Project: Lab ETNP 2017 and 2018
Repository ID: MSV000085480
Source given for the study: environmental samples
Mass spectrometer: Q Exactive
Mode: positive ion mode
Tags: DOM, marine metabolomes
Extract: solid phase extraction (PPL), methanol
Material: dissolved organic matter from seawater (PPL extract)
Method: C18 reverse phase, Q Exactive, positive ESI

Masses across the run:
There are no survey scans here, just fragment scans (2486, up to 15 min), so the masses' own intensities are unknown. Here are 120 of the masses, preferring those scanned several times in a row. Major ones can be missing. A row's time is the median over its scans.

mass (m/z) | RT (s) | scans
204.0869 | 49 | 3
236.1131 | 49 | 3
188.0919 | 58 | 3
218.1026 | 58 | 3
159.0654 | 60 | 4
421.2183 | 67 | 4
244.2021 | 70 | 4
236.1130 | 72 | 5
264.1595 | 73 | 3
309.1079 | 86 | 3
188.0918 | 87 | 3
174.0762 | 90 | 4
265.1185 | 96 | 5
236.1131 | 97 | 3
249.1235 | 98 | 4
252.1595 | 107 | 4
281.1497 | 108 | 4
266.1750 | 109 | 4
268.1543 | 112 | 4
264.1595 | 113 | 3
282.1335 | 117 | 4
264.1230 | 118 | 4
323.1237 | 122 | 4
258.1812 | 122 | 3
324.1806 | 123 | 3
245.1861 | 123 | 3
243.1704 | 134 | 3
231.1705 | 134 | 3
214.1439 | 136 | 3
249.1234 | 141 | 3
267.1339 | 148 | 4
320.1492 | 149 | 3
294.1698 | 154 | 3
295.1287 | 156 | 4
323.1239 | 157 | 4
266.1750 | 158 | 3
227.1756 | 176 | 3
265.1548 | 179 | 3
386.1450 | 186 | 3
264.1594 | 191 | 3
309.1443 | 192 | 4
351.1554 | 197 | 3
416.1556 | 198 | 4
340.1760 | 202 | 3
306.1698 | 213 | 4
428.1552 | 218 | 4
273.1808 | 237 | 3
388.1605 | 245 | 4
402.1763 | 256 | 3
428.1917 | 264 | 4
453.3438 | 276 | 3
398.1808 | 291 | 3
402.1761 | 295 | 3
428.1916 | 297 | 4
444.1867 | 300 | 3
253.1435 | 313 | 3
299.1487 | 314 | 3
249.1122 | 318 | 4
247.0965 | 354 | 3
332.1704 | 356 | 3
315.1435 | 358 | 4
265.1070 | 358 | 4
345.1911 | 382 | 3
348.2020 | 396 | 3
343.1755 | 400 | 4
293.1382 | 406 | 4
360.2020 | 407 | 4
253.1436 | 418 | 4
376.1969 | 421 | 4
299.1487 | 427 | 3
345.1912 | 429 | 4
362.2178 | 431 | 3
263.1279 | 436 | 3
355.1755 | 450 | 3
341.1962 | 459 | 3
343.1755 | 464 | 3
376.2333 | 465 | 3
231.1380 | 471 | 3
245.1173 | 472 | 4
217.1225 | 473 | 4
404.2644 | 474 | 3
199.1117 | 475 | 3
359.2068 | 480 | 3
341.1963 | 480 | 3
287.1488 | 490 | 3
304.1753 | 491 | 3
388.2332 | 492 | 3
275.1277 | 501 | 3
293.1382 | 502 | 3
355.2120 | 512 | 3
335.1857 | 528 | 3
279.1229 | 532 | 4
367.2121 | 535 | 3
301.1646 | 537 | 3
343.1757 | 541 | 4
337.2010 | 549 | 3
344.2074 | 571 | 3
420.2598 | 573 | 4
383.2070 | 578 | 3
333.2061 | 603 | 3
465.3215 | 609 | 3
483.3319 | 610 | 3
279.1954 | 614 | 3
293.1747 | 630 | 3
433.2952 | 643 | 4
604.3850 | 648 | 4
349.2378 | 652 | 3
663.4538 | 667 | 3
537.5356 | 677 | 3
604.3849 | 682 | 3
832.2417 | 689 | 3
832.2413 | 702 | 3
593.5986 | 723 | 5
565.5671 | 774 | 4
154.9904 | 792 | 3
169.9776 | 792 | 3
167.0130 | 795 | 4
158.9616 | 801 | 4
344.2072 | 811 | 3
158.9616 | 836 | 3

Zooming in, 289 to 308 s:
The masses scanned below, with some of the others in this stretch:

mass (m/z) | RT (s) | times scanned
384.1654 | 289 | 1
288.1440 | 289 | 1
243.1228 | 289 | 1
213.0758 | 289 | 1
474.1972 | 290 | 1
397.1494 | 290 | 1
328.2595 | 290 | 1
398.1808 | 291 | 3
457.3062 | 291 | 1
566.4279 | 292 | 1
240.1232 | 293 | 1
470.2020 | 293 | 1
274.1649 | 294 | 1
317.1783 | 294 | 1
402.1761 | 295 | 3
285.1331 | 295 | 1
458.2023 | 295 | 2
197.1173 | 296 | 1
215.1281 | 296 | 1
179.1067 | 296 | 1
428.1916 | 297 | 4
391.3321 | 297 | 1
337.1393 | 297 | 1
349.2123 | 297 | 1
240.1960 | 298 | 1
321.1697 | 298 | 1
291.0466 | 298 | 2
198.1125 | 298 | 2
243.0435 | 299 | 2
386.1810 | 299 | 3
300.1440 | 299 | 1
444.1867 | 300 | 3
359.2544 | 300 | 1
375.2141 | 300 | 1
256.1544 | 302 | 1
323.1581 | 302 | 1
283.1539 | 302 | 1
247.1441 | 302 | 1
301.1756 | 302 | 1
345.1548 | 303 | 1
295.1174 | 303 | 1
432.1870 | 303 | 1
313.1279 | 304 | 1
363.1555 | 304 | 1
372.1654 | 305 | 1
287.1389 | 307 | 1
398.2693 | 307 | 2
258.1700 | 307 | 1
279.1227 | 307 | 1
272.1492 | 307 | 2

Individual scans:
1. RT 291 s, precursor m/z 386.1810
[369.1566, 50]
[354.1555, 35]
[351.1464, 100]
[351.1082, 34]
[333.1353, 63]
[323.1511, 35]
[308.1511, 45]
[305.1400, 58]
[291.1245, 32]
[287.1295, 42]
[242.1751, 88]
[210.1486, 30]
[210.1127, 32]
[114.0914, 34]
The ion is C18H28NO8+. This scan alone may not settle the call.

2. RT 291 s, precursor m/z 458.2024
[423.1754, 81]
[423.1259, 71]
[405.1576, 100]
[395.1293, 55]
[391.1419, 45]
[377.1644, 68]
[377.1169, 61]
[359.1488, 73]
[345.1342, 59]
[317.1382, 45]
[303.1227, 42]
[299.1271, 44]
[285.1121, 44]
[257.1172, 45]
Ion C21H32NO10+, likely [M+NH4]+ of C21H28O10; structure open.

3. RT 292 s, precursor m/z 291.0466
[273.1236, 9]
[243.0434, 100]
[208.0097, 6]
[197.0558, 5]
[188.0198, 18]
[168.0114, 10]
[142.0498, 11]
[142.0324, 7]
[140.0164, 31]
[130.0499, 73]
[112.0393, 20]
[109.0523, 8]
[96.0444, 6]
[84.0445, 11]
Ion C10H15N2O4S2+, likely [M+H]+ of C10H14N2O4S2; structure open.
Assigned peaks: 243.0434 C9H11N2O4S+; 208.0097 C6H10NO3S2+; 197.0558 C8H9N2O4+; 188.0198 C7H10NOS2+; 168.0114 C7H6NO2S+; 142.0498 C6H8NO3+; 142.0324 C6H8NOS+; 140.0164 C6H6NOS+; 130.0499 C5H8NO3+; 112.0393 C5H6NO2+; 96.0444 C5H6NO+; 84.0445 C4H6NO+

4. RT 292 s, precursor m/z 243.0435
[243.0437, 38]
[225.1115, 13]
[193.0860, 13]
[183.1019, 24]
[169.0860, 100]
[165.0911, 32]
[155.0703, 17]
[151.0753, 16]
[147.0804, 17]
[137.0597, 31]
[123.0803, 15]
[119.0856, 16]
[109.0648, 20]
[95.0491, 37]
Low-mass fragments fit 155.0703 C8H11O3+, 123.0803 C8H11O+, 119.0856 C9H11+, 109.0648 C7H9O+, 95.0491 C6H7O+.

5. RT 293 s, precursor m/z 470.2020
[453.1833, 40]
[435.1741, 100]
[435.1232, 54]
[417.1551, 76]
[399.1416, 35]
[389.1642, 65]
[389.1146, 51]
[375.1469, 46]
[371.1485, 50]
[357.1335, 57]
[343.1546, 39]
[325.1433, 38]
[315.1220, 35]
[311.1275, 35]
Ion C22H32NO10+, likely [M+NH4]+ of C22H28O10; structure open. This scan alone may not settle the call.
Assigned peaks: 417.1551 C22H25O8+; 371.1485 C21H23O6+; 357.1335 C20H21O6+; 343.1546 C20H23O5+; 325.1433 C20H21O4+; 311.1275 C19H19O4+

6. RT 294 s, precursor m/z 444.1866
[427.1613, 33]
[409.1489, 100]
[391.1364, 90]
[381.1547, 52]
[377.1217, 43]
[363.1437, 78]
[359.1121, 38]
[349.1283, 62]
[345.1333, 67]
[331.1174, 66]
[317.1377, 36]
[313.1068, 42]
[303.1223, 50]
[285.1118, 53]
Ion C20H30NO10+, likely [M+NH4]+ of C20H26O10; structure open.
Assigned peaks: 427.1613 C20H27O10+; 409.1489 C20H25O9+; 381.1547 C19H25O8+; 363.1437 C19H23O7+; 359.1121 C19H19O7+; 349.1283 C18H21O7+; 345.1333 C19H21O6+; 331.1174 C18H19O6+; 317.1377 C18H21O5+; 313.1068 C18H17O5+; 303.1223 C17H19O5+; 285.1118 C17H17O4+

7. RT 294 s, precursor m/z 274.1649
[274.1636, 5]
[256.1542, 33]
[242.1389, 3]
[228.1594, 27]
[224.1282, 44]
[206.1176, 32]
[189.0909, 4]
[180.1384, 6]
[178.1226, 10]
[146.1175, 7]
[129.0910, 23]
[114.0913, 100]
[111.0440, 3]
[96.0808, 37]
[M+H]+ of C13H23NO5; best candidate, uncertain: 6-[(6-methoxy-6-oxohexyl)amino]-6-oxohexanoic acid, COC(=O)CCCCCNC(=O)CCCCC(=O)O.
Assigned peaks: 274.1636 C13H24NO5+ precursor; 256.1542 C13H22NO4+; 228.1594 C12H22NO3+; 224.1282 C12H18NO3+; 206.1176 C12H16NO2+; 180.1384 C11H18NO+; 178.1226 C11H16NO+; 146.1175 C7H16NO2+; 129.0910 C7H13O2+; 114.0913 C6H12NO+; 96.0808 C6H10N+
Chance of each structure for C13H23NO5 [M+H]+: 6-[(6-methoxy-6-oxohexyl)amino]-6-oxohexanoic acid, COC(=O)CCCCCNC(=O)CCCCC(=O)O: 0.67; other: 0.33

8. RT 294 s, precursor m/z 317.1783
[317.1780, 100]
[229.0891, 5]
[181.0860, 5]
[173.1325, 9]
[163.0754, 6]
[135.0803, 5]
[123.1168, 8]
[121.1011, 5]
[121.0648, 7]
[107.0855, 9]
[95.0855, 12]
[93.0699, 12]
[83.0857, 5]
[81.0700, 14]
Formula candidates: C16H29O4S+, score 0.51. If right, neutral C16H28O4S, [M+H]+. If C16H29O4S+: fragments: 229.0891 C11H17O3S+, 181.0860 C10H13O3+, 173.1325 C13H17+, 163.0754 C10H11O2+, 135.0803 C9H11O+, 123.1168 C9H15+, 121.1011 C9H13+, 121.0648 C8H9O+, 107.0855 C8H11+, 95.0855 C7H11+, 93.0699 C7H9+, 83.0857 C6H11+, 81.0700 C6H9+.

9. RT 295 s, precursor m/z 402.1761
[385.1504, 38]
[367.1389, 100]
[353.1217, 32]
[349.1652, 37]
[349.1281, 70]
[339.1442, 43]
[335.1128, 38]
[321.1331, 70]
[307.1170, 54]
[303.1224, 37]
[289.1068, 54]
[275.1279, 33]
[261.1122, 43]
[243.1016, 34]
Ion C18H28NO9+, likely [M+NH4]+ of C18H24O9; structure open.
Assigned peaks: 385.1504 C18H25O9+; 367.1389 C18H23O8+; 349.1281 C18H21O7+; 339.1442 C17H23O7+; 335.1128 C17H19O7+; 321.1331 C17H21O6+; 307.1170 C16H19O6+; 303.1224 C17H19O5+; 289.1068 C16H17O5+; 275.1279 C16H19O4+; 261.1122 C15H17O4+; 243.1016 C15H15O3+

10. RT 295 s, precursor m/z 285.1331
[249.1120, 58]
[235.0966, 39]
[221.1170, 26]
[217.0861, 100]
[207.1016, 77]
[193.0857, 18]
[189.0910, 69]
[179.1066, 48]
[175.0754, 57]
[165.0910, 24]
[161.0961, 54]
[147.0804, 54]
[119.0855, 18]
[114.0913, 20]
Ion C14H21O6+, likely [M+H]+ of C14H20O6; structure open.
Assigned peaks: 249.1120 C14H17O4+; 235.0966 C13H15O4+; 221.1170 C13H17O3+; 217.0861 C13H13O3+; 207.1016 C12H15O3+; 193.0857 C11H13O3+; 189.0910 C12H13O2+; 179.1066 C11H15O2+; 175.0754 C11H11O2+; 165.0910 C10H13O2+; 161.0961 C11H13O+; 147.0804 C10H11O+; 119.0855 C9H11+

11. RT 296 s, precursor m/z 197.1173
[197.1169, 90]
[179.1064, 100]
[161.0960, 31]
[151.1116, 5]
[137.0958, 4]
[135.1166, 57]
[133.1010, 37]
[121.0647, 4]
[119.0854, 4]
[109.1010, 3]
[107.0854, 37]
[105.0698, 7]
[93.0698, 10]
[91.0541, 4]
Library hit: Loliolide; C11H16O3; [M+H]+; C12(C)CC(O)CC(C)(C)C1=CC(=O)O2.
Assigned peaks: 197.1169 C11H17O3+ precursor; 179.1064 C11H15O2+; 161.0960 C11H13O+; 151.1116 C10H15O+; 137.0958 C9H13O+; 135.1166 C10H15+; 133.1010 C10H13+; 121.0647 C8H9O+; 119.0854 C9H11+; 109.1010 C8H13+; 107.0854 C8H11+; 105.0698 C8H9+; 93.0698 C7H9+; 91.0541 C7H7+

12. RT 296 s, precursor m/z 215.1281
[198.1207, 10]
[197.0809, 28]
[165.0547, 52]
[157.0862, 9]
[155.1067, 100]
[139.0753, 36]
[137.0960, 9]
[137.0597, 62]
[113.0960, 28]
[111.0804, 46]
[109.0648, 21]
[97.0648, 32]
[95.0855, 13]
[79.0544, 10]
Ion C11H19O4+, likely [M+H]+ of C11H18O4; structure open.
Assigned peaks: 157.0862 C8H13O3+; 155.1067 C9H15O2+; 139.0753 C8H11O2+; 137.0960 C9H13O+; 137.0597 C8H9O2+; 113.0960 C7H13O+; 111.0804 C7H11O+; 109.0648 C7H9O+; 97.0648 C6H9O+; 95.0855 C7H11+; 79.0544 C6H7+

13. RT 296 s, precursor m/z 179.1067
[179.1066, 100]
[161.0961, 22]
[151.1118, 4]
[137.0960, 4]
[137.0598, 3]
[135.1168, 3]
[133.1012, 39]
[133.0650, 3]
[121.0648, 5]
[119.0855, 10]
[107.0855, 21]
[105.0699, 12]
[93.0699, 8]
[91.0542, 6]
Elutes with scan 11, and together they fit one molecule, C11H16O3, as [M+H]+ there and [M+H-H2O]+ here. The ion is then C11H15O2+.
Assigned peaks: 179.1066 C11H15O2+ precursor; 161.0961 C11H13O+; 151.1118 C10H15O+; 137.0960 C9H13O+; 137.0598 C8H9O2+; 135.1168 C10H15+; 133.1012 C10H13+; 133.0650 C9H9O+; 121.0648 C8H9O+; 119.0855 C9H11+; 107.0855 C8H11+; 105.0699 C8H9+; 93.0699 C7H9+; 91.0542 C7H7+

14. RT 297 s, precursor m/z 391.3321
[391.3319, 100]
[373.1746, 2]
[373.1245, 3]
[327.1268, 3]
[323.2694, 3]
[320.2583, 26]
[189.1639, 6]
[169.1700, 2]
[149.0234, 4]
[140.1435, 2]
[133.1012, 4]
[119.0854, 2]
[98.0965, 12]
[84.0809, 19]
Formula candidates: C24H43N2O2+, score 0.59. If right, neutral C24H42N2O2, [M+H]+. If C24H43N2O2+: fragments: 323.2694 C19H35N2O2+, 320.2583 C20H34NO2+, 189.1639 C14H21+, 169.1700 C10H21N2+, 140.1435 C9H18N+, 133.1012 C10H13+, 119.0854 C9H11+, 98.0965 C6H12N+, 84.0809 C5H10N+. Losses from the precursor: C5H8 to 323.2694.

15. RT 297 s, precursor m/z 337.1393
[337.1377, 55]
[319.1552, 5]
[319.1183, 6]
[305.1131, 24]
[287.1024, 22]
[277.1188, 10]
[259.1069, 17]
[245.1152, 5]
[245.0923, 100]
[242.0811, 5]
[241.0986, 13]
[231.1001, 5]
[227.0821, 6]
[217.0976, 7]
The ion is C16H21N2O6+.
Assigned peaks: 337.1377 C16H21N2O6+ precursor; 305.1131 C15H17N2O5+; 287.1024 C15H15N2O4+; 277.1188 C14H17N2O4+; 259.1069 C14H15N2O3+; 245.0923 C13H13N2O3+; 242.0811 C14H12NO3+; 227.0821 C13H11N2O2+; 217.0976 C12H13N2O2+

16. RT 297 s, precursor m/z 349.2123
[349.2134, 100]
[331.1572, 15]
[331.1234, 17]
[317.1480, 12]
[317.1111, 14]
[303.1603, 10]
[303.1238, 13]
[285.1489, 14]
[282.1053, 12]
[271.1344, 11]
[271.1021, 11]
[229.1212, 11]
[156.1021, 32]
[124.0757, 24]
Ion formula probably C19H29N2O4+.
Assigned peaks: 349.2134 C19H29N2O4+ precursor; 303.1603 C18H23O4+; 285.1489 C18H21O3+; 156.1021 C8H14NO2+; 124.0757 C7H10NO+

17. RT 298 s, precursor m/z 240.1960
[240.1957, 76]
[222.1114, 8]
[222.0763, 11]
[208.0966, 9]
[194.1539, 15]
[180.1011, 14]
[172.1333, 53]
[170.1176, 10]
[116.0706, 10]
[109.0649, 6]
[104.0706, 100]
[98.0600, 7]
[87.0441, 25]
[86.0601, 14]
Ion C14H26NO2+, likely [M+H]+ of C14H25NO2; structure open.
Assigned peaks: 240.1957 C14H26NO2+ precursor; 194.1539 C12H20NO+; 172.1333 C9H18NO2+; 170.1176 C9H16NO2+; 116.0706 C5H10NO2+; 109.0649 C7H9O+; 104.0706 C4H10NO2+; 98.0600 C5H8NO+; 87.0441 C4H7O2+; 86.0601 C4H8NO+
Chance of each structure for C14H25NO2 [M+H]+: CC(C)=CCN(CC=C(C)C)CCCC(=O)O (in silico): 0.11; other: 0.89

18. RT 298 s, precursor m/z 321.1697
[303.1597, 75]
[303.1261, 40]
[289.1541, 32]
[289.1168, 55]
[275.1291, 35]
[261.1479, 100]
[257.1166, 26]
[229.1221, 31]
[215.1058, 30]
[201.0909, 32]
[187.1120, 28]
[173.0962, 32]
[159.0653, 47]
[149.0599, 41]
The ion is C18H25O5+.
Assigned peaks: 303.1597 C18H23O4+; 261.1479 C16H21O3+; 257.1166 C16H17O3+; 229.1221 C15H17O2+; 215.1058 C14H15O2+; 201.0909 C13H13O2+; 187.1120 C13H15O+; 173.0962 C12H13O+; 159.0653 C7H11O4+; 149.0599 C9H9O2+

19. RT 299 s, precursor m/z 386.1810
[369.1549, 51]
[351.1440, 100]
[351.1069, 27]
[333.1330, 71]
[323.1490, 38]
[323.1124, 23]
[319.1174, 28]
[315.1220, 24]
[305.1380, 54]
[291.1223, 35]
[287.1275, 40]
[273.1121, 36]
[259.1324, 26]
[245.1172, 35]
Ion C18H28NO8+, likely [M+NH4]+ of C18H24O8; structure open.
Assigned peaks: 369.1549 C18H25O8+; 351.1440 C18H23O7+; 333.1330 C18H21O6+; 323.1490 C17H23O6+; 323.1124 C16H19O7+; 319.1174 C17H19O6+; 315.1220 C18H19O5+; 305.1380 C17H21O5+; 291.1223 C16H19O5+; 287.1275 C17H19O4+; 273.1121 C16H17O4+; 259.1324 C16H19O3+; 245.1172 C15H17O3+

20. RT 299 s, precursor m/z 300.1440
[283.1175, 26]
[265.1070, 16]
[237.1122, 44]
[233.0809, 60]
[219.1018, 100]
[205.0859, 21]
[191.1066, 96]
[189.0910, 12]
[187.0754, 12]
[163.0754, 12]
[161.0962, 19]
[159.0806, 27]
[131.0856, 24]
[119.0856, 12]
Ion C14H22NO6+, likely [M+NH4]+ of C14H18O6; structure open.
Assigned peaks: 283.1175 C14H19O6+; 265.1070 C14H17O5+; 237.1122 C13H17O4+; 233.0809 C13H13O4+; 219.1018 C13H15O3+; 205.0859 C12H13O3+; 191.1066 C12H15O2+; 189.0910 C12H13O2+; 187.0754 C12H11O2+; 163.0754 C10H11O2+; 161.0962 C11H13O+; 159.0806 C11H11O+; 131.0856 C10H11+; 119.0856 C9H11+

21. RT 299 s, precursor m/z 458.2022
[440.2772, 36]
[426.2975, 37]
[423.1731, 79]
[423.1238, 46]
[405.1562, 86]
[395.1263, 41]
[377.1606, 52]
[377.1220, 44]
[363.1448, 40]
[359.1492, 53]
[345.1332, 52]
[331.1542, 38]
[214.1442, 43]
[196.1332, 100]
The ion is C21H32NO10+.
Assigned peaks: 377.1606 C20H25O7+; 377.1220 C19H21O8+; 363.1448 C19H23O7+; 359.1492 C20H23O6+; 345.1332 C19H21O6+; 331.1542 C19H23O5+; 214.1442 C11H20NO3+; 196.1332 C11H18NO2+

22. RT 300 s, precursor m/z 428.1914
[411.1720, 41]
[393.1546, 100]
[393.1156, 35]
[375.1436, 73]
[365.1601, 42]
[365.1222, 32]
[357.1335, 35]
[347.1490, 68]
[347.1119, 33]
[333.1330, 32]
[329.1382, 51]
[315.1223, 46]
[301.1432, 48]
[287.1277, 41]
Ion C20H30NO9+, likely [M+NH4]+ of C20H26O9; structure open.
Assigned peaks: 393.1546 C20H25O8+; 375.1436 C20H23O7+; 365.1601 C19H25O7+; 365.1222 C18H21O8+; 357.1335 C20H21O6+; 347.1490 C19H23O6+; 347.1119 C18H19O7+; 333.1330 C18H21O6+; 329.1382 C19H21O5+; 315.1223 C18H19O5+; 301.1432 C18H21O4+; 287.1277 C17H19O4+

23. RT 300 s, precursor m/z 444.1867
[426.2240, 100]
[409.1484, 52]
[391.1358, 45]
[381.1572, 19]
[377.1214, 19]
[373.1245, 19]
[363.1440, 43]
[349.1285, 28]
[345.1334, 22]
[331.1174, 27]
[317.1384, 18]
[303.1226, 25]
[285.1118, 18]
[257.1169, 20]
Ion C20H30NO10+, likely [M+NH4]+ of C20H26O10; structure open.
Assigned peaks: 409.1484 C20H25O9+; 363.1440 C19H23O7+; 349.1285 C18H21O7+; 345.1334 C19H21O6+; 331.1174 C18H19O6+; 317.1384 C18H21O5+; 303.1226 C17H19O5+; 285.1118 C17H17O4+

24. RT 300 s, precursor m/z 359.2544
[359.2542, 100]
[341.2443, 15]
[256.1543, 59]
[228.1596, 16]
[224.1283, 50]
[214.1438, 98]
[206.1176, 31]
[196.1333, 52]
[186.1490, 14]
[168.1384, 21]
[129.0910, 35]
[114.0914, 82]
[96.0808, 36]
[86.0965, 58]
Ion C18H35N2O5+, likely [M+H]+ of C18H34N2O5; structure open.
Assigned peaks: 359.2542 C18H35N2O5+ precursor; 341.2443 C18H33N2O4+; 256.1543 C13H22NO4+; 228.1596 C12H22NO3+; 214.1438 C11H20NO3+; 196.1333 C11H18NO2+; 186.1490 C10H20NO2+; 168.1384 C10H18NO+; 129.0910 C7H13O2+; 114.0914 C6H12NO+; 96.0808 C6H10N+; 86.0965 C5H12N+

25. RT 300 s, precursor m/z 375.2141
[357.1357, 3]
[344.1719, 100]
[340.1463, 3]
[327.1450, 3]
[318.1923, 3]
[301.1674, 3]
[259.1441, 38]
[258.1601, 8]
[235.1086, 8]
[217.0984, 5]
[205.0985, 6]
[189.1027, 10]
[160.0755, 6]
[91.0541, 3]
Losses from the precursor: CH5N to 344.1719.

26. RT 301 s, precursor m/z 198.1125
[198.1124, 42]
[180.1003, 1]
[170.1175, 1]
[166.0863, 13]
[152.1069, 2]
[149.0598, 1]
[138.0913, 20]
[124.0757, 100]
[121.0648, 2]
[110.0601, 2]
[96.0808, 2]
The ion is C10H16NO3+.
Assigned peaks: 198.1124 C10H16NO3+ precursor; 166.0863 C9H12NO2+; 138.0913 C8H12NO+; 124.0757 C7H10NO+

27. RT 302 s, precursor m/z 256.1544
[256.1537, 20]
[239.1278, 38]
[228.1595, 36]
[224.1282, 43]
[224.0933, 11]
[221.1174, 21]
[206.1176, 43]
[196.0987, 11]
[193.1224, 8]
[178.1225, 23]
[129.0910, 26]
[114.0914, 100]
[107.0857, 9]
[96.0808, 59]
The ion is C13H22NO4+.
Assigned peaks: 256.1537 C13H22NO4+ precursor; 239.1278 C13H19O4+; 228.1595 C12H22NO3+; 224.1282 C12H18NO3+; 221.1174 C13H17O3+; 206.1176 C12H16NO2+; 193.1224 C12H17O2+; 178.1225 C11H16NO+; 129.0910 C7H13O2+; 114.0914 C6H12NO+; 107.0857 C8H11+; 96.0808 C6H10N+

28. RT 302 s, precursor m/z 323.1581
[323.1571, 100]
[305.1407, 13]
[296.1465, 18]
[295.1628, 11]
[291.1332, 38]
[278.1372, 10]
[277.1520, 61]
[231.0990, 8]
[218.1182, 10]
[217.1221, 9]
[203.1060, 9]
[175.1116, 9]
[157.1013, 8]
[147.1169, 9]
The ion is C14H24N2NaO5+. This ion alone may not settle the call.
Assigned peaks: 323.1571 C14H24N2NaO5+ precursor; 296.1465 C13H23NNaO5+; 295.1628 C13H24N2NaO4+; 278.1372 C13H21NNaO4+; 277.1520 C13H22N2NaO3+; 231.0990 C12H16NaO3+; 218.1182 C13H16NO2+; 203.1060 C13H15O2+; 175.1116 C12H15O+; 157.1013 C12H13+; 147.1169 C11H15+

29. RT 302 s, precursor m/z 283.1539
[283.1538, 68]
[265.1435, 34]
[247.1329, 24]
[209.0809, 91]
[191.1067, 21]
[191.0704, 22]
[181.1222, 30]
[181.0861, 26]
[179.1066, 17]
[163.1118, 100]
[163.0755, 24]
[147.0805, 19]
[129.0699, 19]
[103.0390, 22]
The ion is C15H23O5+.
Assigned peaks: 283.1538 C15H23O5+ precursor; 265.1435 C15H21O4+; 247.1329 C15H19O3+; 209.0809 C11H13O4+; 191.1067 C12H15O2+; 181.1222 C11H17O2+; 181.0861 C10H13O3+; 179.1066 C11H15O2+; 163.1118 C11H15O+; 163.0755 C10H11O2+; 147.0805 C10H11O+; 129.0699 C10H9+; 103.0390 C4H7O3+

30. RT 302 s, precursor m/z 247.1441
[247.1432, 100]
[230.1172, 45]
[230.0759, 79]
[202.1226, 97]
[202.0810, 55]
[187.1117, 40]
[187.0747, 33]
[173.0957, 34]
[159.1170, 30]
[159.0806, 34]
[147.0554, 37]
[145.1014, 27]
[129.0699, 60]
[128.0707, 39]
The ion is C14H19N2O2+.
Assigned peaks: 247.1432 C14H19N2O2+ precursor; 230.1172 C14H16NO2+; 202.1226 C13H16NO+; 187.1117 C13H15O+; 187.0747 C12H11O2+; 173.0957 C12H13O+; 159.1170 C12H15+; 159.0806 C11H11O+; 147.0554 C8H7N2O+; 129.0699 C10H9+; 128.0707 C6H10NO2+

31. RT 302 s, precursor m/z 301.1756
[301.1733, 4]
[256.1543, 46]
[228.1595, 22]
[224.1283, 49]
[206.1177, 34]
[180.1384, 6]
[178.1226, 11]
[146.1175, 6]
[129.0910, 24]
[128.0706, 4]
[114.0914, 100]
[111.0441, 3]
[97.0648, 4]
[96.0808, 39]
The ion is C14H25N2O5+. Likely class: Fatty Acyls.
Assigned peaks: 301.1733 C14H25N2O5+ precursor; 256.1543 C13H22NO4+; 228.1595 C12H22NO3+; 224.1283 C12H18NO3+; 206.1177 C12H16NO2+; 180.1384 C11H18NO+; 178.1226 C11H16NO+; 146.1175 C7H16NO2+; 129.0910 C7H13O2+; 128.0706 C6H10NO2+; 114.0914 C6H12NO+; 96.0808 C6H10N+

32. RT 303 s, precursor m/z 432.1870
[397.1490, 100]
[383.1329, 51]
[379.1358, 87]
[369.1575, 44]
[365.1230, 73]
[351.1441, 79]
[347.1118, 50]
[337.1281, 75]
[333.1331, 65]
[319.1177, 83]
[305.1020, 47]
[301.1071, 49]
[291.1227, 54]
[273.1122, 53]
Ion C19H30NO10+, likely [M+NH4]+ of C19H26O10; structure open.
Assigned peaks: 397.1490 C19H25O9+; 383.1329 C18H23O9+; 365.1230 C18H21O8+; 351.1441 C18H23O7+; 347.1118 C18H19O7+; 337.1281 C17H21O7+; 333.1331 C18H21O6+; 319.1177 C17H19O6+; 305.1020 C16H17O6+; 301.1071 C17H17O5+; 291.1227 C16H19O5+; 273.1122 C16H17O4+

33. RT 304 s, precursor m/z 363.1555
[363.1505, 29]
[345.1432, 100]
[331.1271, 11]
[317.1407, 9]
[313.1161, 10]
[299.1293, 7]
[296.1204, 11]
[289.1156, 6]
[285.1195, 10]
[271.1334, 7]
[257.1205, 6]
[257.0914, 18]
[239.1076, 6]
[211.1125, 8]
Ion formula probably C18H23N2O6+.

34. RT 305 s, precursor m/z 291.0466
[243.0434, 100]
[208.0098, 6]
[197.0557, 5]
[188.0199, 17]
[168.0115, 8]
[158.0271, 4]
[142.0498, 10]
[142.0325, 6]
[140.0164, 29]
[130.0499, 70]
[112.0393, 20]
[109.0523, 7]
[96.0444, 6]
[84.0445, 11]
Ion C10H15N2O4S2+, likely [M+H]+ of C10H14N2O4S2; structure open.
Assigned peaks: 243.0434 C9H11N2O4S+; 208.0098 C6H10NO3S2+; 197.0557 C8H9N2O4+; 188.0199 C7H10NOS2+; 168.0115 C7H6NO2S+; 142.0498 C6H8NO3+; 142.0325 C6H8NOS+; 140.0164 C6H6NOS+; 130.0499 C5H8NO3+; 112.0393 C5H6NO2+; 96.0444 C5H6NO+; 84.0445 C4H6NO+

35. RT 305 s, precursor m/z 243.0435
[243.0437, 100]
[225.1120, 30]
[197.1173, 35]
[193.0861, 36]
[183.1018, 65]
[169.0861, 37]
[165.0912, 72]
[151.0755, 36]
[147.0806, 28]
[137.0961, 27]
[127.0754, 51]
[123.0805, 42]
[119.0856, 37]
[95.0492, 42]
Low-mass fragments fit 127.0754 C7H11O2+, 123.0805 C8H11O+, 119.0856 C9H11+, 95.0492 C6H7O+.

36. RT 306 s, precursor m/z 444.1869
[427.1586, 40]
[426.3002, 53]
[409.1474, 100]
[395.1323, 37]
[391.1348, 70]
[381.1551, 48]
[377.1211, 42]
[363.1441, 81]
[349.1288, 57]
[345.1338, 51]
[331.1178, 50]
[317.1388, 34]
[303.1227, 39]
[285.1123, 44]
Ion C20H30NO10+, likely [M+NH4]+ of C20H26O10; structure open.
Assigned peaks: 427.1586 C20H27O10+; 395.1323 C19H23O9+; 381.1551 C19H25O8+; 363.1441 C19H23O7+; 349.1288 C18H21O7+; 345.1338 C19H21O6+; 331.1178 C18H19O6+; 317.1388 C18H21O5+; 303.1227 C17H19O5+; 285.1123 C17H17O4+

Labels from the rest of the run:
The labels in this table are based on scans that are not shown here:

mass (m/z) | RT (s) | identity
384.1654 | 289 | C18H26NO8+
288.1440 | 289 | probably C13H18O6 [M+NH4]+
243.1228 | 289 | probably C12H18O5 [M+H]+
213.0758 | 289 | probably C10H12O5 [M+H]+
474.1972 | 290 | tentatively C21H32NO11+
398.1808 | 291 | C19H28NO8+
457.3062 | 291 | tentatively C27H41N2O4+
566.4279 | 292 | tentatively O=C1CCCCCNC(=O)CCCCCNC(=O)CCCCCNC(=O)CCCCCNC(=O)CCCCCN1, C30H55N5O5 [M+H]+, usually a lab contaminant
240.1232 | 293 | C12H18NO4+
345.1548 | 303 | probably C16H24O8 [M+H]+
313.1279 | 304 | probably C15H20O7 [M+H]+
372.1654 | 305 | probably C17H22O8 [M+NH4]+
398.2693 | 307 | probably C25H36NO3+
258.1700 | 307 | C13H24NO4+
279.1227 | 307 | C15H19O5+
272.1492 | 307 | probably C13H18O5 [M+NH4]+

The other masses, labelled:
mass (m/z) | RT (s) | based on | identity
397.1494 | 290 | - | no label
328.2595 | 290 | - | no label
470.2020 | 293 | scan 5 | probably C22H28O10 [M+NH4]+
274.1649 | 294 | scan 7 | tentatively 6-[(6-methoxy-6-oxohexyl)amino]-6-oxohexanoic acid, C13H23NO5 [M+H]+, usually a lab contaminant
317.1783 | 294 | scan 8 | no label
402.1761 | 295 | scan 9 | probably C18H24O9 [M+NH4]+
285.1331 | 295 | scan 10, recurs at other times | probably C14H20O6 [M+H]+ (perhaps background, or a peak's tail)
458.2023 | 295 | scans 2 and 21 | probably C21H28O10 [M+NH4]+
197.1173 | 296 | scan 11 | putatively Loliolide, C11H16O3 [M+H]+
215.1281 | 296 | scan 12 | probably C11H18O4 [M+H]+
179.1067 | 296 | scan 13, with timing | probably [M+H-H2O]+ of the molecule that gives 197.1173 (putatively Loliolide)
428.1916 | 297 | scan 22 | probably C20H26O9 [M+NH4]+
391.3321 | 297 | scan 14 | no label
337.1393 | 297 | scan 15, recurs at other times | C16H21N2O6+ (perhaps background, or a peak's tail)
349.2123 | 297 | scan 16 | tentatively C19H29N2O4+
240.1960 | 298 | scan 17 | probably C14H25NO2 [M+H]+
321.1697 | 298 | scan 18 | C18H25O5+
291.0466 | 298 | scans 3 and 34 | probably C10H14N2O4S2 [M+H]+
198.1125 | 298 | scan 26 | C10H16NO3+
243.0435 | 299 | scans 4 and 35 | no label
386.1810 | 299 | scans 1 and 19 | probably C18H24O8 [M+NH4]+
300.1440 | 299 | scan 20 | probably C14H18O6 [M+NH4]+
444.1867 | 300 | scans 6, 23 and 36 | probably C20H26O10 [M+NH4]+
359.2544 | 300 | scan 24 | probably C18H34N2O5 [M+H]+
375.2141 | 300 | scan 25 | no label
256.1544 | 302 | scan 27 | C13H22NO4+
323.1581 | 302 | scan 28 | probably C14H24N2NaO5+
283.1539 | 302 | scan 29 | C15H23O5+
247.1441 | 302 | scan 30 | C14H19N2O2+
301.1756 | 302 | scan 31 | C14H25N2O5+
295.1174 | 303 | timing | probably [M+H-H2O]+ of the molecule that gives 313.1279 (C15H20O7)
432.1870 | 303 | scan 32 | probably C19H26O10 [M+NH4]+
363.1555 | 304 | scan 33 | tentatively C18H23N2O6+
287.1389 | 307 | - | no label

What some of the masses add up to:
- At 296 s, 2 masses probably come from one molecule, putatively Loliolide (C11H16O3): 197.1173 [M+H]+ and 179.1067 [M+H-H2O]+.
- At 304 s, 2 masses probably come from one molecule, C15H20O7: 313.1279 [M+H]+ and 295.1174 [M+H-H2O]+.